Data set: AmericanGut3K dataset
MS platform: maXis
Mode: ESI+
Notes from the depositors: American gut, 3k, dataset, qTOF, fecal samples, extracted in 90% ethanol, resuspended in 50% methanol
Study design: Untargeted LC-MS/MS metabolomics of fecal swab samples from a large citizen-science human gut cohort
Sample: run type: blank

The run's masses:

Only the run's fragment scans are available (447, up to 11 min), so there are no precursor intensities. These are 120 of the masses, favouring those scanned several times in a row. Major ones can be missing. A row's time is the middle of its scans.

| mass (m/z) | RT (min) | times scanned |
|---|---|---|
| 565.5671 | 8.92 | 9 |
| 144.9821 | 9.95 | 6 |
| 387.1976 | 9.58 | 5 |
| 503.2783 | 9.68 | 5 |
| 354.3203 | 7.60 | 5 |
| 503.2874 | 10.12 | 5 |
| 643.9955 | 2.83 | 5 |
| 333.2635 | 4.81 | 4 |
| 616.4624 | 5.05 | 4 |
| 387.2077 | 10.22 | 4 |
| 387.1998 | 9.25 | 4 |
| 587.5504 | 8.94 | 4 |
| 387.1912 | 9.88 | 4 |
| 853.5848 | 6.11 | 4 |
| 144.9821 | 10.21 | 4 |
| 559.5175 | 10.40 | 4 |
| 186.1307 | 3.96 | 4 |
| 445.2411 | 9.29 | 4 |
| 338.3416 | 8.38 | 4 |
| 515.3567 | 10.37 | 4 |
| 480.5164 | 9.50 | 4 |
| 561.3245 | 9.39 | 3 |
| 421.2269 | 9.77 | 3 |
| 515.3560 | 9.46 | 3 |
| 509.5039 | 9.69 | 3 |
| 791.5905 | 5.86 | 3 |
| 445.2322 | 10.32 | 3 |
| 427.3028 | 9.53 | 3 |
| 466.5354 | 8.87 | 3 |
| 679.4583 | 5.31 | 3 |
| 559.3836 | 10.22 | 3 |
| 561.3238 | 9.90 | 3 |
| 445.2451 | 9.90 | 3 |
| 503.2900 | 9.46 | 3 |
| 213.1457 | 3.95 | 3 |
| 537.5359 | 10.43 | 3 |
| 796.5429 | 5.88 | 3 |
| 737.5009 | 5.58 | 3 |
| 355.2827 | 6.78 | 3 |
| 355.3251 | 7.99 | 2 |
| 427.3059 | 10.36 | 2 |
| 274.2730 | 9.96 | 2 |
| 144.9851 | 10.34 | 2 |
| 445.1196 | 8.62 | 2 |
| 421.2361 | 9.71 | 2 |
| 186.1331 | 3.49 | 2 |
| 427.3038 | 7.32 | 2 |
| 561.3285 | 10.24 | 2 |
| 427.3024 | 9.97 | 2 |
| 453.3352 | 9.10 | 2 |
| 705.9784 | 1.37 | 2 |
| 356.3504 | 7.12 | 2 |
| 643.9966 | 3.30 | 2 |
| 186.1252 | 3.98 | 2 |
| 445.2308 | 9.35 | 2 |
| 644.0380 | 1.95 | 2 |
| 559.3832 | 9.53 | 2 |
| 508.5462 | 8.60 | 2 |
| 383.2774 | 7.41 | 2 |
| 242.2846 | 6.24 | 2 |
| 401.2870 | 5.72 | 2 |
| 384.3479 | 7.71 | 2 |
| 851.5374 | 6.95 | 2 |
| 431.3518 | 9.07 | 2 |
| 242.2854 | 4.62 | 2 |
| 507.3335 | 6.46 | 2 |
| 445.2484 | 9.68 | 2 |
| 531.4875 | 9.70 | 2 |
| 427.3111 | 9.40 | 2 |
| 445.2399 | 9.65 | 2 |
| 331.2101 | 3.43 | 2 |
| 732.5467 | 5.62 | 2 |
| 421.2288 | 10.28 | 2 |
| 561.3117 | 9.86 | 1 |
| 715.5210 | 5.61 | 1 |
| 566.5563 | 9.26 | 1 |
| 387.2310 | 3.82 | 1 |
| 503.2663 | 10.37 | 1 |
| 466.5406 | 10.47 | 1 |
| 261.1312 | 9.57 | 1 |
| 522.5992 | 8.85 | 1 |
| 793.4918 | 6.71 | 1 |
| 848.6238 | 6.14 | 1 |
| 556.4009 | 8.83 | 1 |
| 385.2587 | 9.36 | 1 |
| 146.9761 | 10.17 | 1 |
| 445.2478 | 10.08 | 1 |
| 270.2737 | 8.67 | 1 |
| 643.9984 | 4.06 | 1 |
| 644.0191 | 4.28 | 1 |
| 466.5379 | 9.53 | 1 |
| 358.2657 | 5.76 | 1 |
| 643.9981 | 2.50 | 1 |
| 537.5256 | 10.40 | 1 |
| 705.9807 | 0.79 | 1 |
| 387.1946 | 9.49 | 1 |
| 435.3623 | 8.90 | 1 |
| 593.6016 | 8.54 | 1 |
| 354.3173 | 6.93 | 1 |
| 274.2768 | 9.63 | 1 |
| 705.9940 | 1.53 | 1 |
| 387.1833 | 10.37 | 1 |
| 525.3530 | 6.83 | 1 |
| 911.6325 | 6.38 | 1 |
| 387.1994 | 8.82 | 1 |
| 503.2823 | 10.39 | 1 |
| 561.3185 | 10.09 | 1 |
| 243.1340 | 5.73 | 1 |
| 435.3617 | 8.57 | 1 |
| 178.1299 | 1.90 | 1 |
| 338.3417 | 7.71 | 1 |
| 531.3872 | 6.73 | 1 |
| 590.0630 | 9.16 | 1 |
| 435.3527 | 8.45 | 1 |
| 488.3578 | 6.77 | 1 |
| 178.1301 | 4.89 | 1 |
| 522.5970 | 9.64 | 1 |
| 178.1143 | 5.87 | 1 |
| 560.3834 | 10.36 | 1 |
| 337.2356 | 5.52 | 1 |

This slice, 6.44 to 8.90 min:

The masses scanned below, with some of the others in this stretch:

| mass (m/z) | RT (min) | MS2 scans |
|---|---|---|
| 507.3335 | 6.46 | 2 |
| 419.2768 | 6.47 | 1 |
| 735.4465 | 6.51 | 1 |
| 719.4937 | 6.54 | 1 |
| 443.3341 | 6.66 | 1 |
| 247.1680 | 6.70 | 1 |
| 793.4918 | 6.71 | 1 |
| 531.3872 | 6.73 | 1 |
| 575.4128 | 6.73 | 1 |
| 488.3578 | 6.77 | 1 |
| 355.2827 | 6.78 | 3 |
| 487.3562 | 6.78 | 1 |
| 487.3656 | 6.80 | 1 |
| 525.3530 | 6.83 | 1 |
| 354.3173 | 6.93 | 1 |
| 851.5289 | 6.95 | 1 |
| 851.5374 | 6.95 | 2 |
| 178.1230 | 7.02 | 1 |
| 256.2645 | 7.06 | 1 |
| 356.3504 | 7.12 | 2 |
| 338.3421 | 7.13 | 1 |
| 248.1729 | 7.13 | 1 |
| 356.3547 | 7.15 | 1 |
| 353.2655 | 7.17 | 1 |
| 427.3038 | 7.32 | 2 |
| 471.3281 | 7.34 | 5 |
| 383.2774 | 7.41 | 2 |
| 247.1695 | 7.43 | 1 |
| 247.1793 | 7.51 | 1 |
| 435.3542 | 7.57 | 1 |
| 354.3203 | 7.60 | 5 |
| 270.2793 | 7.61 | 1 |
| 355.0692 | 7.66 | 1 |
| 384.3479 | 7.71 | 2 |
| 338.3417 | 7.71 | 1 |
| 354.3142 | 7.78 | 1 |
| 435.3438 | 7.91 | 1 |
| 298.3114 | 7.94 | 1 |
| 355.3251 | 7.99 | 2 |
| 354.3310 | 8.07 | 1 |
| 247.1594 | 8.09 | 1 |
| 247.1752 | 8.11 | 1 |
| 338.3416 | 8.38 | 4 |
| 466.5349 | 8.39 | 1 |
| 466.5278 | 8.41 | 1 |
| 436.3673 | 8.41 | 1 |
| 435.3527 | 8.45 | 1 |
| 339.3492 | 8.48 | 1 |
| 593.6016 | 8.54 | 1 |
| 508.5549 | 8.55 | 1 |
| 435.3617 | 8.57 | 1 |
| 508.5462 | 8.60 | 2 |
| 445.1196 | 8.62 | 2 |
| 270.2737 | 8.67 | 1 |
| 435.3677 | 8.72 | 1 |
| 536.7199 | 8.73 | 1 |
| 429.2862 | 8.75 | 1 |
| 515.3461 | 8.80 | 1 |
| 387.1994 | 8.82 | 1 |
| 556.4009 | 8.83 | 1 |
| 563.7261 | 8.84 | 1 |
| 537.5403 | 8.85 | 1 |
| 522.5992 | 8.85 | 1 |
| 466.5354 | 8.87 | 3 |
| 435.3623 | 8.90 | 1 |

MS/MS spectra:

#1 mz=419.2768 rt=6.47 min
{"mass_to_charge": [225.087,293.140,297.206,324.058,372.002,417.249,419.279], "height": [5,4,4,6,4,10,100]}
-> Best ion formula, uncertain: C25H39O5+. This scan alone may not settle the call.

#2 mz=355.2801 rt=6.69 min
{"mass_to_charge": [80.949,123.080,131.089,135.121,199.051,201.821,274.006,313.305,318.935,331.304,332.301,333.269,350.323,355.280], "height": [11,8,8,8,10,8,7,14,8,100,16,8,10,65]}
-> Not annotated.

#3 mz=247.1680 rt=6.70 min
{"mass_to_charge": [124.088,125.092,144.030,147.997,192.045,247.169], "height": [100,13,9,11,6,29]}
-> Best ion formula, uncertain: C12H19N6+. This scan alone may not settle the call.

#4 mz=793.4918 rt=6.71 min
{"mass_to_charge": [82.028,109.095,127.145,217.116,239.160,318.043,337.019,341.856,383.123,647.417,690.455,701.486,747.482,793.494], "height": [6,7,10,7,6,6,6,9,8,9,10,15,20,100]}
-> The ion is C38H74NaO15+. This ion alone may not settle the call.

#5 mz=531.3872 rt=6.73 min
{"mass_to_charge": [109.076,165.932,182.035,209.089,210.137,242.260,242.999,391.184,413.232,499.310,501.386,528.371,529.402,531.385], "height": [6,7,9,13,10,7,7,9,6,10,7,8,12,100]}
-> Best ion formula, uncertain: C27H56NaO8+. This ion alone may not settle the call.

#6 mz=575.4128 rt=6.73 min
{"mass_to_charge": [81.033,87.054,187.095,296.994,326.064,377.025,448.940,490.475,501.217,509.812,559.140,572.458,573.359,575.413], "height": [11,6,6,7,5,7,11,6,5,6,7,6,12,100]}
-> The ion is C29H60NaO9+. This ion alone may not settle the call.

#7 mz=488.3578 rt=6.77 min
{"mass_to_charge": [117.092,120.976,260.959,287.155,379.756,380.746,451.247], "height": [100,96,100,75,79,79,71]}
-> Best ion formula, uncertain: C26H50NO7+.

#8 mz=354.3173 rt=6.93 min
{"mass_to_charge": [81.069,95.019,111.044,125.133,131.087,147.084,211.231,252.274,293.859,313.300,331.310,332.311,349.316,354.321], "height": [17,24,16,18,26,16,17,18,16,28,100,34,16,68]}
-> Fragments with one fitting formula: 125.133 C9H17+, 81.069 C6H9+.

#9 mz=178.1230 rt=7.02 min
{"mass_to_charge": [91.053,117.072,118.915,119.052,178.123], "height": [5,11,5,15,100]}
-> The ion is C11H16NO+.

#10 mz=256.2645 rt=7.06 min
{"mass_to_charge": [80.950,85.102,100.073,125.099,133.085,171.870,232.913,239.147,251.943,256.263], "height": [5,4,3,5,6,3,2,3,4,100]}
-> The ion is C16H34NO+. This scan alone may not settle the call.

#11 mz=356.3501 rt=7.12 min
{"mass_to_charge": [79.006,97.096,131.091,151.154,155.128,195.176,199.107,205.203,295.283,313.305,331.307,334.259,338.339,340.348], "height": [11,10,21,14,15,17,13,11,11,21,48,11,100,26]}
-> The ion is C22H46NO2+. This scan alone may not settle the call.

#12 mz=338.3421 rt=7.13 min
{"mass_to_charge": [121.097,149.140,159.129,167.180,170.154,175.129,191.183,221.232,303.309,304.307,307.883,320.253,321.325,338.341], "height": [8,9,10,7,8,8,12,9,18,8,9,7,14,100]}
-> Best ion formula, uncertain: C22H44NO+.

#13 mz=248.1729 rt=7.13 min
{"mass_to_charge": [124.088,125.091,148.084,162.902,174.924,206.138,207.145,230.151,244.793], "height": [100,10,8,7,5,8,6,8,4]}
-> Best ion formula, uncertain: C16H23O2+. The selected precursor is its M+1 isotope peak.

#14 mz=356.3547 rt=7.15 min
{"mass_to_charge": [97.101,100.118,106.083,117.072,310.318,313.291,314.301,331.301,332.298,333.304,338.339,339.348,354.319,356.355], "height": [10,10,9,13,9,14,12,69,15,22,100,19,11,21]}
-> The ion is C22H46NO2+. This scan alone may not settle the call.

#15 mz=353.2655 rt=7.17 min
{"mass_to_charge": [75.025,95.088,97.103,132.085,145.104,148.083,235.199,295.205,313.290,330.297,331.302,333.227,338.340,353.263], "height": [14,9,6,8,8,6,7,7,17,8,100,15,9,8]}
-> The ion is C19H38NaO4+. This ion alone may not settle the call. Some main peaks are unassigned, so the spectrum may be mixed.

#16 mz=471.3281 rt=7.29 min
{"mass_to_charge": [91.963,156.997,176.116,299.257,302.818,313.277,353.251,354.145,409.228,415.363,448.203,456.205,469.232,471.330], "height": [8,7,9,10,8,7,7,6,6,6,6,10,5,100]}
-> Best ion formula, uncertain: C24H48NaO7+. This ion alone may not settle the call.

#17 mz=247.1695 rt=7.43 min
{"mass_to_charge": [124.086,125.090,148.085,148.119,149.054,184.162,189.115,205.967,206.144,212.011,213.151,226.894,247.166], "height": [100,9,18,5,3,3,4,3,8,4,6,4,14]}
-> Best ion formula, uncertain: C16H23O2+. This scan alone may not settle the call. Some main peaks are unassigned, so the spectrum may be mixed.

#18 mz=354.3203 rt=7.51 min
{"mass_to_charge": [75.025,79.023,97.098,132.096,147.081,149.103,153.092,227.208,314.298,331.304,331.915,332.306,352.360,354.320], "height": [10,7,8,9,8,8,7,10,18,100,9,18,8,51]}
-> Fragments with one fitting formula: 153.092 C9H13O2+.

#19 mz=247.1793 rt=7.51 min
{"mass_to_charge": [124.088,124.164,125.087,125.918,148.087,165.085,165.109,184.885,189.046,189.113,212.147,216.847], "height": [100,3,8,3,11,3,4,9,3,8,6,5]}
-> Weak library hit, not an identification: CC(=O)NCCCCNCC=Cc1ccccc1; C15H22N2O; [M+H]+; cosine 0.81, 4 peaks. Ranked ion formulas (unconfirmed): C15H23N2O+ 0.21.

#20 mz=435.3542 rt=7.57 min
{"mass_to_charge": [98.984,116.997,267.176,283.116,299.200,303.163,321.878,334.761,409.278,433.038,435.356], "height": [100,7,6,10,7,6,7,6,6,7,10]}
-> Best ion formula, uncertain: C24H48N2NaO3+. This scan alone may not settle the call.
Structure candidates for C24H48N2O3 [M+Na]+, most likely first: 0.33 2-amino-6-(octadecanoylamino)hexanoic acid, CCCCCCCCCCCCCCCCCC(=O)NCCCCC(N)C(=O)O; 0.67 not listed

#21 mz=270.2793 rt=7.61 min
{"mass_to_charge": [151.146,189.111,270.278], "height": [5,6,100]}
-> Best ion formula, uncertain: C17H36NO+. This scan alone may not settle the call.

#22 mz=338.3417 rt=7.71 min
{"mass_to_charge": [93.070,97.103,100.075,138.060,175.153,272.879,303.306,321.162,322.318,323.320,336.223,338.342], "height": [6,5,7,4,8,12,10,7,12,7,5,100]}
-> Best ion formula, uncertain: C22H44NO+.

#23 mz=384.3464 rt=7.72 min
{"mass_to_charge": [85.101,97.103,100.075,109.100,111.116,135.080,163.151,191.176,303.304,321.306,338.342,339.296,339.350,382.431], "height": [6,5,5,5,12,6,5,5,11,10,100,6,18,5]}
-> C23H46NO3+; most likely C23H45NO3 as [M+H]+. No structure assigned.
Fragment ions: 85.101: C6H13+; 100.075: C5H10NO+; 109.100: C8H13+; 111.116: C8H15+; 135.080: C9H11O+; 303.304: C22H39+; 338.342: C22H44NO+ (CH2O2 lost)

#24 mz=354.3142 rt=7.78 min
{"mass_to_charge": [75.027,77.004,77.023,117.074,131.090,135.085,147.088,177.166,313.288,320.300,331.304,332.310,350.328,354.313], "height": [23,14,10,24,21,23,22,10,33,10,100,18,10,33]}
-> Best ion formula, uncertain: C23H41NNa+. This ion alone may not settle the call. Some main peaks are unassigned, so the spectrum may be mixed.

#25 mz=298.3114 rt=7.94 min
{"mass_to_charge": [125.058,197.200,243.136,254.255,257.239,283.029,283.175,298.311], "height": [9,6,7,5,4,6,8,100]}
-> Best ion formula, uncertain: C19H40NO+.

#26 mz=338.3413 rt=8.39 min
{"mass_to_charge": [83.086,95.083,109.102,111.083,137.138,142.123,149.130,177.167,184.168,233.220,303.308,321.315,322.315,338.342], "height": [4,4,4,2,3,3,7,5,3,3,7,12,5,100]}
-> Likely the lipid FA 22:1 amide (C22H43NO, [M+H]+).

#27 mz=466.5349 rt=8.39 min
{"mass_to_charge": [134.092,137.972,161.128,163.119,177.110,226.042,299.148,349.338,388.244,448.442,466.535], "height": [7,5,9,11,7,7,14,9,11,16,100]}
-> Best ion formula, uncertain: C32H68N+. This scan alone may not settle the call.

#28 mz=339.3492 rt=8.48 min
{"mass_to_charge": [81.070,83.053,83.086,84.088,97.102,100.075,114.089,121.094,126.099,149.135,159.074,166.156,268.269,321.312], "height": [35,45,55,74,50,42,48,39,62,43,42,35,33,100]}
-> Fragments with one fitting formula: 97.102 C7H13+, 83.086 C6H11+, 81.070 C6H9+.

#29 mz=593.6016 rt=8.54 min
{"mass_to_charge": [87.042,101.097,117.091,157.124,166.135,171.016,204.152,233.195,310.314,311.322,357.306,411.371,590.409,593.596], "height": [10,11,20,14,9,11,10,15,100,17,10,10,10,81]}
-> Best ion formula, uncertain: C38H77N2O2+. This scan alone may not settle the call. Some main peaks are unassigned, so the spectrum may be mixed.

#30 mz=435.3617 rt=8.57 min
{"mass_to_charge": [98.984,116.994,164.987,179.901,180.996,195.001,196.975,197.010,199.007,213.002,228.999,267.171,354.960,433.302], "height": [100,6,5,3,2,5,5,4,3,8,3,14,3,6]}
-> C24H52O4P+; most likely C24H51O4P as [M+H]+. No structure assigned. This scan alone may not settle the call.
Fragment ions: 98.984: H4O4P+; 267.171: C12H28O4P+
Structure candidates for C24H51O4P [M+H]+, most likely first: 0.27 Tris(2-ethylhexyl)phosphate, CCCCC(CC)COP(=O)(OCC(CC)CCCC)OCC(CC)CCCC; 0.04 trioctyl phosphate, CCCCCCCCOP(=O)(OCCCCCCCC)OCCCCCCCC; 0.03 didodecyl hydrogen phosphate, CCCCCCCCCCCCOP(=O)(O)OCCCCCCCCCCCC; 0.66 not listed

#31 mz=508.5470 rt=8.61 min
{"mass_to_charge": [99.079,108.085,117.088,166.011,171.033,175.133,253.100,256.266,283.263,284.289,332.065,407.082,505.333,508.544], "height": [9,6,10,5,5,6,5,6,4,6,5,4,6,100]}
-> Best ion formula, uncertain: C34H70NO+. This scan alone may not settle the call.

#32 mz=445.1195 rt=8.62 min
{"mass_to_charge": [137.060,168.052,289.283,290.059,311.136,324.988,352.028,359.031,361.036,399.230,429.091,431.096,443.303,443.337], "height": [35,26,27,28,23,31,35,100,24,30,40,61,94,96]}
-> Best ion formula, uncertain: C20H26KN2O5S+. This scan alone may not settle the call.

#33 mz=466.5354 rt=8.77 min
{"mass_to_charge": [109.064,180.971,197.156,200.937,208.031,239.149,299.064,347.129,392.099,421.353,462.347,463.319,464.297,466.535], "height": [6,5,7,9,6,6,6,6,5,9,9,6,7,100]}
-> Best ion formula, uncertain: C32H68N+. This scan alone may not settle the call.

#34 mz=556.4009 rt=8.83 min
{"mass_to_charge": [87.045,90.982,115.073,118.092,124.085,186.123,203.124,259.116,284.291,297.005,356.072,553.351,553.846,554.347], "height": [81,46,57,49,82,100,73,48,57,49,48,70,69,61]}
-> Best ion formula, uncertain: C34H54NO5+. This scan alone may not settle the call. Some main peaks are unassigned, so the spectrum may be mixed.

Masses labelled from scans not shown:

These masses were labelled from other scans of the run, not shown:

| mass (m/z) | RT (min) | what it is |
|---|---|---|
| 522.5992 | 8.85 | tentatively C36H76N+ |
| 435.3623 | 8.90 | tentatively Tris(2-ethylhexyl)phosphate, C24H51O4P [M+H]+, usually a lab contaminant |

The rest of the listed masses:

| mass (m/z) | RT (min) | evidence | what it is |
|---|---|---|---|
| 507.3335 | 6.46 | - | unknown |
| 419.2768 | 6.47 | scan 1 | tentatively C25H39O5+ |
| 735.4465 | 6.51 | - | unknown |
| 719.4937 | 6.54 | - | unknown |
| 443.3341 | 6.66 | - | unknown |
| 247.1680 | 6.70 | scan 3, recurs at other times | tentatively C12H19N6+ (perhaps background, or a peak's tail) |
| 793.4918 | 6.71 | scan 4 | probably C38H74NaO15+ |
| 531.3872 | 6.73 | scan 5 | tentatively C27H56NaO8+ |
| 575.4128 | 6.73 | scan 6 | probably C29H60NaO9+ |
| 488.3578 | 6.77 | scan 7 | tentatively C26H50NO7+ |
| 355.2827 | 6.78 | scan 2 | unknown |
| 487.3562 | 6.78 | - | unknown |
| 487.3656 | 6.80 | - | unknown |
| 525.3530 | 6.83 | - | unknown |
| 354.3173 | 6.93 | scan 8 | unknown |
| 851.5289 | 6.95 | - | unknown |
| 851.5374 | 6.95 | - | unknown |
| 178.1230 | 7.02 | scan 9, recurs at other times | probably C11H16NO+ (perhaps background, or a peak's tail) |
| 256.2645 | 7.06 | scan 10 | probably C16H34NO+ |
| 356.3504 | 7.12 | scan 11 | probably C22H46NO2+ |
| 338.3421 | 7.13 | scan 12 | tentatively C22H44NO+ |
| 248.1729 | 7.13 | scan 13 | perhaps an isotope peak of C16H23O2+ |
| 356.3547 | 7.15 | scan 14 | probably C22H46NO2+ |
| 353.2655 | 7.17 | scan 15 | probably C19H38NaO4+ (the spectrum may be mixed) |
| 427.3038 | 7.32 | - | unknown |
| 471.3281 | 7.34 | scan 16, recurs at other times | tentatively C24H48NaO7+ (perhaps background, or a peak's tail) |
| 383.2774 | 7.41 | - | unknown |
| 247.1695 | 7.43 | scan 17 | tentatively C16H23O2+ (the spectrum may be mixed) |
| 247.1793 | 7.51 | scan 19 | unknown |
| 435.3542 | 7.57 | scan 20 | tentatively C24H48N2NaO3+ |
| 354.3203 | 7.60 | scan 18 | unknown |
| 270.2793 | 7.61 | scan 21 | tentatively C17H36NO+ |
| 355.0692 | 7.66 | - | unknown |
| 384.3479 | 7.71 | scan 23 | probably C23H45NO3 [M+H]+ |
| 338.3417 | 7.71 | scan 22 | tentatively C22H44NO+ |
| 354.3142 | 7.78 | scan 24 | tentatively C23H41NNa+ (the spectrum may be mixed) |
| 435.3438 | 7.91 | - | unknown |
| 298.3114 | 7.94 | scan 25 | tentatively C19H40NO+ |
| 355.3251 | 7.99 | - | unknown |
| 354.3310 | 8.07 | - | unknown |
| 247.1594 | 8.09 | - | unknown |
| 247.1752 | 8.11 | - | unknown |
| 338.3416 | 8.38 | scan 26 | likely FA 22:1 amide, C22H43NO [M+H]+, usually a lab contaminant |
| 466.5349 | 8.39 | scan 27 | tentatively C32H68N+ |
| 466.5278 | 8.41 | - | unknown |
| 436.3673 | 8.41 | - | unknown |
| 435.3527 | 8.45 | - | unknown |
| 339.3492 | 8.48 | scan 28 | unknown |
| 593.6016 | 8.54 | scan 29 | tentatively C38H77N2O2+ (the spectrum may be mixed) |
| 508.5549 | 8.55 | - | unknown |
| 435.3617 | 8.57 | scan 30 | probably C24H51O4P [M+H]+ |
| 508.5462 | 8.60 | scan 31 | tentatively C34H70NO+ |
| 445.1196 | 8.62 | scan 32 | tentatively C20H26KN2O5S+ |
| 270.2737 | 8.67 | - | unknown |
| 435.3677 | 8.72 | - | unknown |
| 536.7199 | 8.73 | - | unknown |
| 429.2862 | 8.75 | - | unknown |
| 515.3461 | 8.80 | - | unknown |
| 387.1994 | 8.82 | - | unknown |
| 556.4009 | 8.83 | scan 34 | tentatively C34H54NO5+ (the spectrum may be mixed) |
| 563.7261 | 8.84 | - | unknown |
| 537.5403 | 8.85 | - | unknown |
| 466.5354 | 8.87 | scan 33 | tentatively C32H68N+ |